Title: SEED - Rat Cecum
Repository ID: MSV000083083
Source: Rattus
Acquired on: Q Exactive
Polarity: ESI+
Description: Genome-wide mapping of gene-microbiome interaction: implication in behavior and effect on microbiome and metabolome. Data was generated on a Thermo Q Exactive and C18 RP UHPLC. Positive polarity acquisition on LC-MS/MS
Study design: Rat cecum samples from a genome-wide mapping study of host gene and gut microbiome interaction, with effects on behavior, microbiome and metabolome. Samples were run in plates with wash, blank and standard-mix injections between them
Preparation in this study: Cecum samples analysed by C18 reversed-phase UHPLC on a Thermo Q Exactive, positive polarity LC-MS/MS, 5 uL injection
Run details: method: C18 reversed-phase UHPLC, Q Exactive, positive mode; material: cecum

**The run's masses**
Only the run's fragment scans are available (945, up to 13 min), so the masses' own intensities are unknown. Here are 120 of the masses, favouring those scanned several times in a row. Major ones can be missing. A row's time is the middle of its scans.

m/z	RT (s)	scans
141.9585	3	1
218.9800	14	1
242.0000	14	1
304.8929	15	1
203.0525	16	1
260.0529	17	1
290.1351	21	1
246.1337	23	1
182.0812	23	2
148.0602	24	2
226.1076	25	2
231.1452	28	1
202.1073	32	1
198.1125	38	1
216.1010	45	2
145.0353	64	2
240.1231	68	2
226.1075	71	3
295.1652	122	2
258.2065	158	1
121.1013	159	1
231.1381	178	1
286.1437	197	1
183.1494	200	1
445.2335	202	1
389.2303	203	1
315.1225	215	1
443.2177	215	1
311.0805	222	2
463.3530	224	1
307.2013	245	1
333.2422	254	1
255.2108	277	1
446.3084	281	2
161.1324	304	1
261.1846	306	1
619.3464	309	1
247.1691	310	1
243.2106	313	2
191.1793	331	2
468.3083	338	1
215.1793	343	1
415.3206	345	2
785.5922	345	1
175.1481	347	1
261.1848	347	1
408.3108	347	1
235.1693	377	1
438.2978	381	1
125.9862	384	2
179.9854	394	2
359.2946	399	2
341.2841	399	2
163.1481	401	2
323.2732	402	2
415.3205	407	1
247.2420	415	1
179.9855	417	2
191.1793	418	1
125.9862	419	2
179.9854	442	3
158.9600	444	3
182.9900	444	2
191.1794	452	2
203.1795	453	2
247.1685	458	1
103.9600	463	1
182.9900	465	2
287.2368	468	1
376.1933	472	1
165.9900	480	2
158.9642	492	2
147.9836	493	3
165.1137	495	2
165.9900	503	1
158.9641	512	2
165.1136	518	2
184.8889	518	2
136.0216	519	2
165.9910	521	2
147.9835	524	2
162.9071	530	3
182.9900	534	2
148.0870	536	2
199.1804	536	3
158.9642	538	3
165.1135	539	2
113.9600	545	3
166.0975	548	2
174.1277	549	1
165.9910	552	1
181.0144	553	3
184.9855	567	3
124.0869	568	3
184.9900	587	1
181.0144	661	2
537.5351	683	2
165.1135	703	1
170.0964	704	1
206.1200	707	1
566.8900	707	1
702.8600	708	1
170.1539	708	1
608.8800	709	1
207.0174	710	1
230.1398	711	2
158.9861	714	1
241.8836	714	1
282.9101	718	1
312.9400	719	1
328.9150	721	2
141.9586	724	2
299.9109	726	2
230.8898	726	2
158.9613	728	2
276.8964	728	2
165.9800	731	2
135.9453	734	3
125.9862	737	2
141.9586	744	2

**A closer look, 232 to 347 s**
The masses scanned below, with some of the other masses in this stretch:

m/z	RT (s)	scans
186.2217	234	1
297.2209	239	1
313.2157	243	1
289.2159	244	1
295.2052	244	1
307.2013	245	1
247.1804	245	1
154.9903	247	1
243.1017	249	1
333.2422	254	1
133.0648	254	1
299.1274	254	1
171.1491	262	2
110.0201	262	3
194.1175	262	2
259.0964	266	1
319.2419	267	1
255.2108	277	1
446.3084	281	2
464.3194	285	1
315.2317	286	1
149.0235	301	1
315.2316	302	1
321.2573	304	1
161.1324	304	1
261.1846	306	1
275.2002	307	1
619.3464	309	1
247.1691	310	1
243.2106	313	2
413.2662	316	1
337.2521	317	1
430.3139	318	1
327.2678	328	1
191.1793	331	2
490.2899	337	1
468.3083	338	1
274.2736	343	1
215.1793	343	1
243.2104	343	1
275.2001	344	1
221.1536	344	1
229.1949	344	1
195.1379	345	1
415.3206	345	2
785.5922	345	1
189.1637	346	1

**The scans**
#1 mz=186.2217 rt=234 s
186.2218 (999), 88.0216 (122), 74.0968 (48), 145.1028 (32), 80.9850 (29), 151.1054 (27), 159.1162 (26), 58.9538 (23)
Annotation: The ion is C12H28N+.

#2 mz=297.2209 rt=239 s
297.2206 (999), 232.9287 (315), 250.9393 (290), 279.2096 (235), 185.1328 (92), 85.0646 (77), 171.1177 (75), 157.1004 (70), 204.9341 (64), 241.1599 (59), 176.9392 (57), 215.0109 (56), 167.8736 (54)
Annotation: The ion is C21H29O+. A better scan would help confirm this.

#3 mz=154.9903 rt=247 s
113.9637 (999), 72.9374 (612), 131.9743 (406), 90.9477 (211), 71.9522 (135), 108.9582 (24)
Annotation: Reads as inorganic or metal-containing ion. Confidence 0.80.

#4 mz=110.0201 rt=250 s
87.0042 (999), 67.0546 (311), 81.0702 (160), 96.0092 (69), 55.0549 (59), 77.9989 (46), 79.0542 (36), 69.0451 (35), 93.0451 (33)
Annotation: Reads as inorganic or metal-containing ion. A better scan would help confirm this. Confidence 0.90.

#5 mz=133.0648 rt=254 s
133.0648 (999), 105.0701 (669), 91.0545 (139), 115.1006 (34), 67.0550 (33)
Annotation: The ion is C9H9O+. Confidence 1.00.
Fragment ions: 67.0550 = C5H7+; 91.0545 = C7H7+; 105.0701 = C8H9+; 133.0648 = C9H9O+ (precursor)

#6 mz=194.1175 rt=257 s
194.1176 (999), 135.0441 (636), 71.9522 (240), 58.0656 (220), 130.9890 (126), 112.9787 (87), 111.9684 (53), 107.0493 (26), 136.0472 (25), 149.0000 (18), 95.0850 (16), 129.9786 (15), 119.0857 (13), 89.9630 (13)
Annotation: Likely formula C11H16NO2 ([M]+, ion C11H16NO2+). Confidence 0.81.
Fragment ions: 58.0656 = C3H8N+; 107.0493 = C7H7O+; 135.0441 = C8H7O2+; 194.1176 = C11H16NO2+ (precursor)
Ranked candidates for C11H16NO2 [M]+: 48% (4-carboxyphenyl)methyl-trimethylazanium, C[N+](C)(C)Cc1ccc(C(=O)O)cc1; 3% (3-carboxyphenyl)methyl-trimethylazanium, C[N+](C)(C)Cc1cccc(C(=O)O)c1; 49% something else

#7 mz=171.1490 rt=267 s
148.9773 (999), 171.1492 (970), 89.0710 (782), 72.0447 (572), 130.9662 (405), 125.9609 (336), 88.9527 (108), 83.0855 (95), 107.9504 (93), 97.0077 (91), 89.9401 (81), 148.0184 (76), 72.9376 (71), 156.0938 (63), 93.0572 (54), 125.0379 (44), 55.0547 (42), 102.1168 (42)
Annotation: Best ion formula, uncertain: C9H19N2O+.

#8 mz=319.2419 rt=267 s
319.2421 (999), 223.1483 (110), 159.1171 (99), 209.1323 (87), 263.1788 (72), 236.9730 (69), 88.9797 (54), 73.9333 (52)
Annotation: Best ion formula, uncertain: C24H31+. Confidence 0.70.
Fragment ions: 159.1171 = C12H15+; 209.1323 = C16H17+; 223.1483 = C17H19+; 263.1788 = C20H23+; 319.2421 = C24H31+ (precursor)

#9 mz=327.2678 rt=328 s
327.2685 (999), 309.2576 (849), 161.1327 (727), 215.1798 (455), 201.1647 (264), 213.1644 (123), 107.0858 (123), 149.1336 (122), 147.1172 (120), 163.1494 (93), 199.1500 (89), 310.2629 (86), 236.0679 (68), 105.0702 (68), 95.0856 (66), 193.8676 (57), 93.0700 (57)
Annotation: The ion is C23H35O+. Confidence 0.98. Likely class: Steroids and steroid derivatives.
Fragment ions: 93.0700 = C7H9+; 95.0856 = C7H11+; 105.0702 = C8H9+; 107.0858 = C8H11+; 147.1172 = C11H15+; 161.1327 = C12H17+; 201.1647 = C15H21+; 213.1644 = C16H21+; 215.1798 = C16H23+; 309.2576 = C23H33+; 327.2685 = C23H35O+ (precursor)

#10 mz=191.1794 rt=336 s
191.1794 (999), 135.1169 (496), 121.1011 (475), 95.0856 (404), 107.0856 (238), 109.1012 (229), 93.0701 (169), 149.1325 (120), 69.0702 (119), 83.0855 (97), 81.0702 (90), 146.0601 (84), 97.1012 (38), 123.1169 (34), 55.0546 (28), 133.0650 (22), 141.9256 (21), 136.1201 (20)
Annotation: The ion is C14H23+. Confidence 1.00.
Fragment ions: 55.0546 = C4H7+; 69.0702 = C5H9+; 81.0702 = C6H9+; 83.0855 = C6H11+; 93.0701 = C7H9+; 95.0856 = C7H11+; 97.1012 = C7H13+; 107.0856 = C8H11+; 109.1012 = C8H13+; 121.1011 = C9H13+; 123.1169 = C9H15+; 135.1169 = C10H15+; 149.1325 = C11H17+; 191.1794 = C14H23+ (precursor)

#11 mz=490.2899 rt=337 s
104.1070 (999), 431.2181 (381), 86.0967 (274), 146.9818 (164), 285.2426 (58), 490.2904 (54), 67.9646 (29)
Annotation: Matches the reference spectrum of LPC 14:0: C22H46NO7P, ion [M+Na]+. Compound class: lysophosphatidylcholine.
Fragment ions: 86.0967 = C5H12N+; 104.1070 = C5H14NO+; 146.9818 = C2H5NaO4P+; 285.2426 = C17H33O3+; 431.2181 = C19H37NaO7P+; 490.2904 = C22H46NNaO7P+ (precursor)

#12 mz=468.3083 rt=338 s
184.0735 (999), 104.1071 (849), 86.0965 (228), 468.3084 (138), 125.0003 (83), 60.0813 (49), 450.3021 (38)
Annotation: Elutes with scan 11, and the two masses fit one molecule, C22H46NO7P, as [M+Na]+ there and [M+H]+ here. lysophosphatidylcholine; LPC 14:0; C22H46NO7P; [M+H]+.
Fragment ions: 60.0813 = C3H10N+; 86.0965 = C5H12N+; 104.1071 = C5H14NO+; 125.0003 = C2H6O4P+; 184.0735 = C5H15NO4P+; 468.3084 = C22H47NO7P+ (precursor)

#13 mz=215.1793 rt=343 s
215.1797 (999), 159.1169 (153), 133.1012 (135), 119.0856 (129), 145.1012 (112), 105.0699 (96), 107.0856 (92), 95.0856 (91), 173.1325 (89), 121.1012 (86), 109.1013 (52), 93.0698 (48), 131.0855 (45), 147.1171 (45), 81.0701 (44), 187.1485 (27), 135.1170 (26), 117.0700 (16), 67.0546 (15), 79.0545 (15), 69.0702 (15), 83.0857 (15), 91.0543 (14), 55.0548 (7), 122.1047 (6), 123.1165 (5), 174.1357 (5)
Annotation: The ion is C16H23+. Confidence 1.00.
Fragment ions: 55.0548 = C4H7+; 67.0546 = C5H7+; 69.0702 = C5H9+; 79.0545 = C6H7+; 81.0701 = C6H9+; 83.0857 = C6H11+; 91.0543 = C7H7+; 93.0698 = C7H9+; 95.0856 = C7H11+; 105.0699 = C8H9+; 107.0856 = C8H11+; 109.1013 = C8H13+; 117.0700 = C9H9+; 119.0856 = C9H11+; 121.1012 = C9H13+; 131.0855 = C10H11+; 133.1012 = C10H13+; 135.1170 = C10H15+; 145.1012 = C11H13+; 147.1171 = C11H15+; 159.1169 = C12H15+; 173.1325 = C13H17+; 187.1485 = C14H19+; 215.1797 = C16H23+ (precursor)

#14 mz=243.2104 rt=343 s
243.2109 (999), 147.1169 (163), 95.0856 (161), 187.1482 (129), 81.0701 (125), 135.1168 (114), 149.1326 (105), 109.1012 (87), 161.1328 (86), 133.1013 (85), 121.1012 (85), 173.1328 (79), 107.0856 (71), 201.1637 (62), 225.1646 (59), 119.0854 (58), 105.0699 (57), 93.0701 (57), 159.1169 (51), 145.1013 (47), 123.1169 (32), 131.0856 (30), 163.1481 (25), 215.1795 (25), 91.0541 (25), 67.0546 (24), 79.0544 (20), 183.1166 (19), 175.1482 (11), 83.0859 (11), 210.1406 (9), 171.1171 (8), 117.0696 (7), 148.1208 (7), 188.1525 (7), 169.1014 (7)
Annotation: The ion is C18H27+. Confidence 1.00.
Fragment ions: 67.0546 = C5H7+; 79.0544 = C6H7+; 81.0701 = C6H9+; 83.0859 = C6H11+; 91.0541 = C7H7+; 93.0701 = C7H9+; 95.0856 = C7H11+; 105.0699 = C8H9+; 107.0856 = C8H11+; 109.1012 = C8H13+; 117.0696 = C9H9+; 119.0854 = C9H11+; 121.1012 = C9H13+; 123.1169 = C9H15+; 131.0856 = C10H11+; 133.1013 = C10H13+; 135.1168 = C10H15+; 145.1013 = C11H13+; 147.1169 = C11H15+; 149.1326 = C11H17+; 159.1169 = C12H15+; 161.1328 = C12H17+; 163.1481 = C12H19+; 171.1171 = C13H15+; 173.1328 = C13H17+; 175.1482 = C13H19+; 187.1482 = C14H19+; 201.1637 = C15H21+; 215.1795 = C16H23+; 243.2109 = C18H27+ (precursor)

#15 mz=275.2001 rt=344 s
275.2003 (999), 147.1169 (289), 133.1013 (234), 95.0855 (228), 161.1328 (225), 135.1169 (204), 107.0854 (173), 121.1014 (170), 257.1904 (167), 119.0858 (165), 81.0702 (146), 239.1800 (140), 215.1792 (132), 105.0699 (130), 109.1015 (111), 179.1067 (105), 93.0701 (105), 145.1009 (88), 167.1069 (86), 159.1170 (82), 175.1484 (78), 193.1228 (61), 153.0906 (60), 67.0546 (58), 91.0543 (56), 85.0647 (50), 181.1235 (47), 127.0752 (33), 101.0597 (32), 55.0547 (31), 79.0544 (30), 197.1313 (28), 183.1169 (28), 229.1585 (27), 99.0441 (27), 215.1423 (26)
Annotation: The ion is C18H27O2+. Confidence 1.00. Likely class: Fatty Acyls.
Fragment ions: 55.0547 = C4H7+; 67.0546 = C5H7+; 79.0544 = C6H7+; 81.0702 = C6H9+; 85.0647 = C5H9O+; 91.0543 = C7H7+; 93.0701 = C7H9+; 95.0855 = C7H11+; 99.0441 = C5H7O2+; 101.0597 = C5H9O2+; 105.0699 = C8H9+; 107.0854 = C8H11+; 109.1015 = C8H13+; 119.0858 = C9H11+; 121.1014 = C9H13+; 127.0752 = C7H11O2+; 133.1013 = C10H13+; 135.1169 = C10H15+; 145.1009 = C11H13+; 147.1169 = C11H15+; 153.0906 = C9H13O2+; 159.1170 = C12H15+; 161.1328 = C12H17+; 167.1069 = C10H15O2+; 175.1484 = C13H19+; 179.1067 = C11H15O2+; 193.1228 = C12H17O2+; 215.1423 = C15H19O+; 215.1792 = C16H23+; 229.1585 = C16H21O+; 239.1800 = C18H23+; 257.1904 = C18H25O+; 275.2003 = C18H27O2+ (precursor)

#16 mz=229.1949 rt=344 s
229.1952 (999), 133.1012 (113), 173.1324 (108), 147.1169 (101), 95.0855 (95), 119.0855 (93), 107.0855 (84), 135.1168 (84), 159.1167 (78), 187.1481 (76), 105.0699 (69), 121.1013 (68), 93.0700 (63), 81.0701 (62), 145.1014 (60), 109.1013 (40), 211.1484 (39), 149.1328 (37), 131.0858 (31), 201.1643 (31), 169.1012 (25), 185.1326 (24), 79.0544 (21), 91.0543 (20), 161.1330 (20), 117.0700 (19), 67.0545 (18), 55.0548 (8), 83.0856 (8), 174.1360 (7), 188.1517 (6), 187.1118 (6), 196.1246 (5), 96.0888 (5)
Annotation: The ion is C17H25+. Confidence 0.99.
Fragment ions: 55.0548 = C4H7+; 67.0545 = C5H7+; 79.0544 = C6H7+; 81.0701 = C6H9+; 83.0856 = C6H11+; 91.0543 = C7H7+; 93.0700 = C7H9+; 95.0855 = C7H11+; 105.0699 = C8H9+; 107.0855 = C8H11+; 109.1013 = C8H13+; 117.0700 = C9H9+; 119.0855 = C9H11+; 121.1013 = C9H13+; 131.0858 = C10H11+; 133.1012 = C10H13+; 135.1168 = C10H15+; 145.1014 = C11H13+; 147.1169 = C11H15+; 149.1328 = C11H17+; 159.1167 = C12H15+; 161.1330 = C12H17+; 173.1324 = C13H17+; 185.1326 = C14H17+; 187.1481 = C14H19+; 201.1643 = C15H21+; 229.1952 = C17H25+ (precursor)

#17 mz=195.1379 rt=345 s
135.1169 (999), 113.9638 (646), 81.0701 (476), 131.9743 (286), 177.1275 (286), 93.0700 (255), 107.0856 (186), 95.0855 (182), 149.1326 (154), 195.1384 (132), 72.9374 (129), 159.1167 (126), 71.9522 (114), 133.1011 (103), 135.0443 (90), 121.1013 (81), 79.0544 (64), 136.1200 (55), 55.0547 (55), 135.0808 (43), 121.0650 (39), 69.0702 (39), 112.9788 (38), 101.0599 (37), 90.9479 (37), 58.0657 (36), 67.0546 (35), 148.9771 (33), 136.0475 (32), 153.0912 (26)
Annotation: Likely formula C12H18O2 ([M+H]+, ion C12H19O2+). Confidence 0.96. Likely class: Lactones.
Fragment ions: 55.0547 = C4H7+; 79.0544 = C6H7+; 81.0701 = C6H9+; 93.0700 = C7H9+; 95.0855 = C7H11+; 107.0856 = C8H11+; 121.1013 = C9H13+; 133.1011 = C10H13+; 135.0808 = C9H11O+; 135.1169 = C10H15+; 149.1326 = C11H17+; 159.1167 = C12H15+; 177.1275 = C12H17O+; 195.1384 = C12H19O2+ (precursor)

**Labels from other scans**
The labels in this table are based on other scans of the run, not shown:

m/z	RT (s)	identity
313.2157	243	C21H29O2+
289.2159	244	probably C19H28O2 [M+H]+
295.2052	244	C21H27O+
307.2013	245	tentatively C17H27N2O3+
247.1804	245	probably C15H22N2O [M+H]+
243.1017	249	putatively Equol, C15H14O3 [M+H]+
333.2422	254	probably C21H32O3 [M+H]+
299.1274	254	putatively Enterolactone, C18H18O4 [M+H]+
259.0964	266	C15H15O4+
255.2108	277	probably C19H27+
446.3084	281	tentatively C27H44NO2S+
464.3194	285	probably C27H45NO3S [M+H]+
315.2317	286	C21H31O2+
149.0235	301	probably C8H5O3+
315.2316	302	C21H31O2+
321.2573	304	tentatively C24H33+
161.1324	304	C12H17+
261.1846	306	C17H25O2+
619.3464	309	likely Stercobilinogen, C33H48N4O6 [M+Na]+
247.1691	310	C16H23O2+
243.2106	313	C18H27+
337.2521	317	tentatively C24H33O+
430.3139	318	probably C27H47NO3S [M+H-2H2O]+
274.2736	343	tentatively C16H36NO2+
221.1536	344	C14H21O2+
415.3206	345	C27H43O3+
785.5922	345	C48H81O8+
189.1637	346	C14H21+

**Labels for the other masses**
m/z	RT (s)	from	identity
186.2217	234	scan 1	probably C12H28N+
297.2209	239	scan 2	probably C21H29O+
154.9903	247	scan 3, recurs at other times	probably an inorganic or metal-containing ion (perhaps background, or a peak's tail)
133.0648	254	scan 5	C9H9O+
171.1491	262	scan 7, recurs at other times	tentatively C9H19N2O+ (perhaps background, or a peak's tail)
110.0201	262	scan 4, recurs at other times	probably an inorganic or metal-containing ion (perhaps background, or a peak's tail)
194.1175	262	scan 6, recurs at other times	probably C11H16NO2 [M]+ (perhaps background, or a peak's tail)
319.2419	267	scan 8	tentatively C24H31+
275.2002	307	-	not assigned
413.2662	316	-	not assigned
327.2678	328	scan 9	C23H35O+
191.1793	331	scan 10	C14H23+
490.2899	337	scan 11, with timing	probably [M+Na]+ of the molecule that gives 468.3083 (LPC 14:0)
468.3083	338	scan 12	LPC 14:0, C22H46NO7P [M+H]+
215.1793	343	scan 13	C16H23+
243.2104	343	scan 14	C18H27+
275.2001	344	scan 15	C18H27O2+
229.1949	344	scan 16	C17H25+
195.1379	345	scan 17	probably C12H18O2 [M+H]+

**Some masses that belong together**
- At 338 s, 2 masses probably come from one molecule, LPC 14:0 (C22H46NO7P): 468.3083 [M+H]+ and 490.2899 [M+Na]+.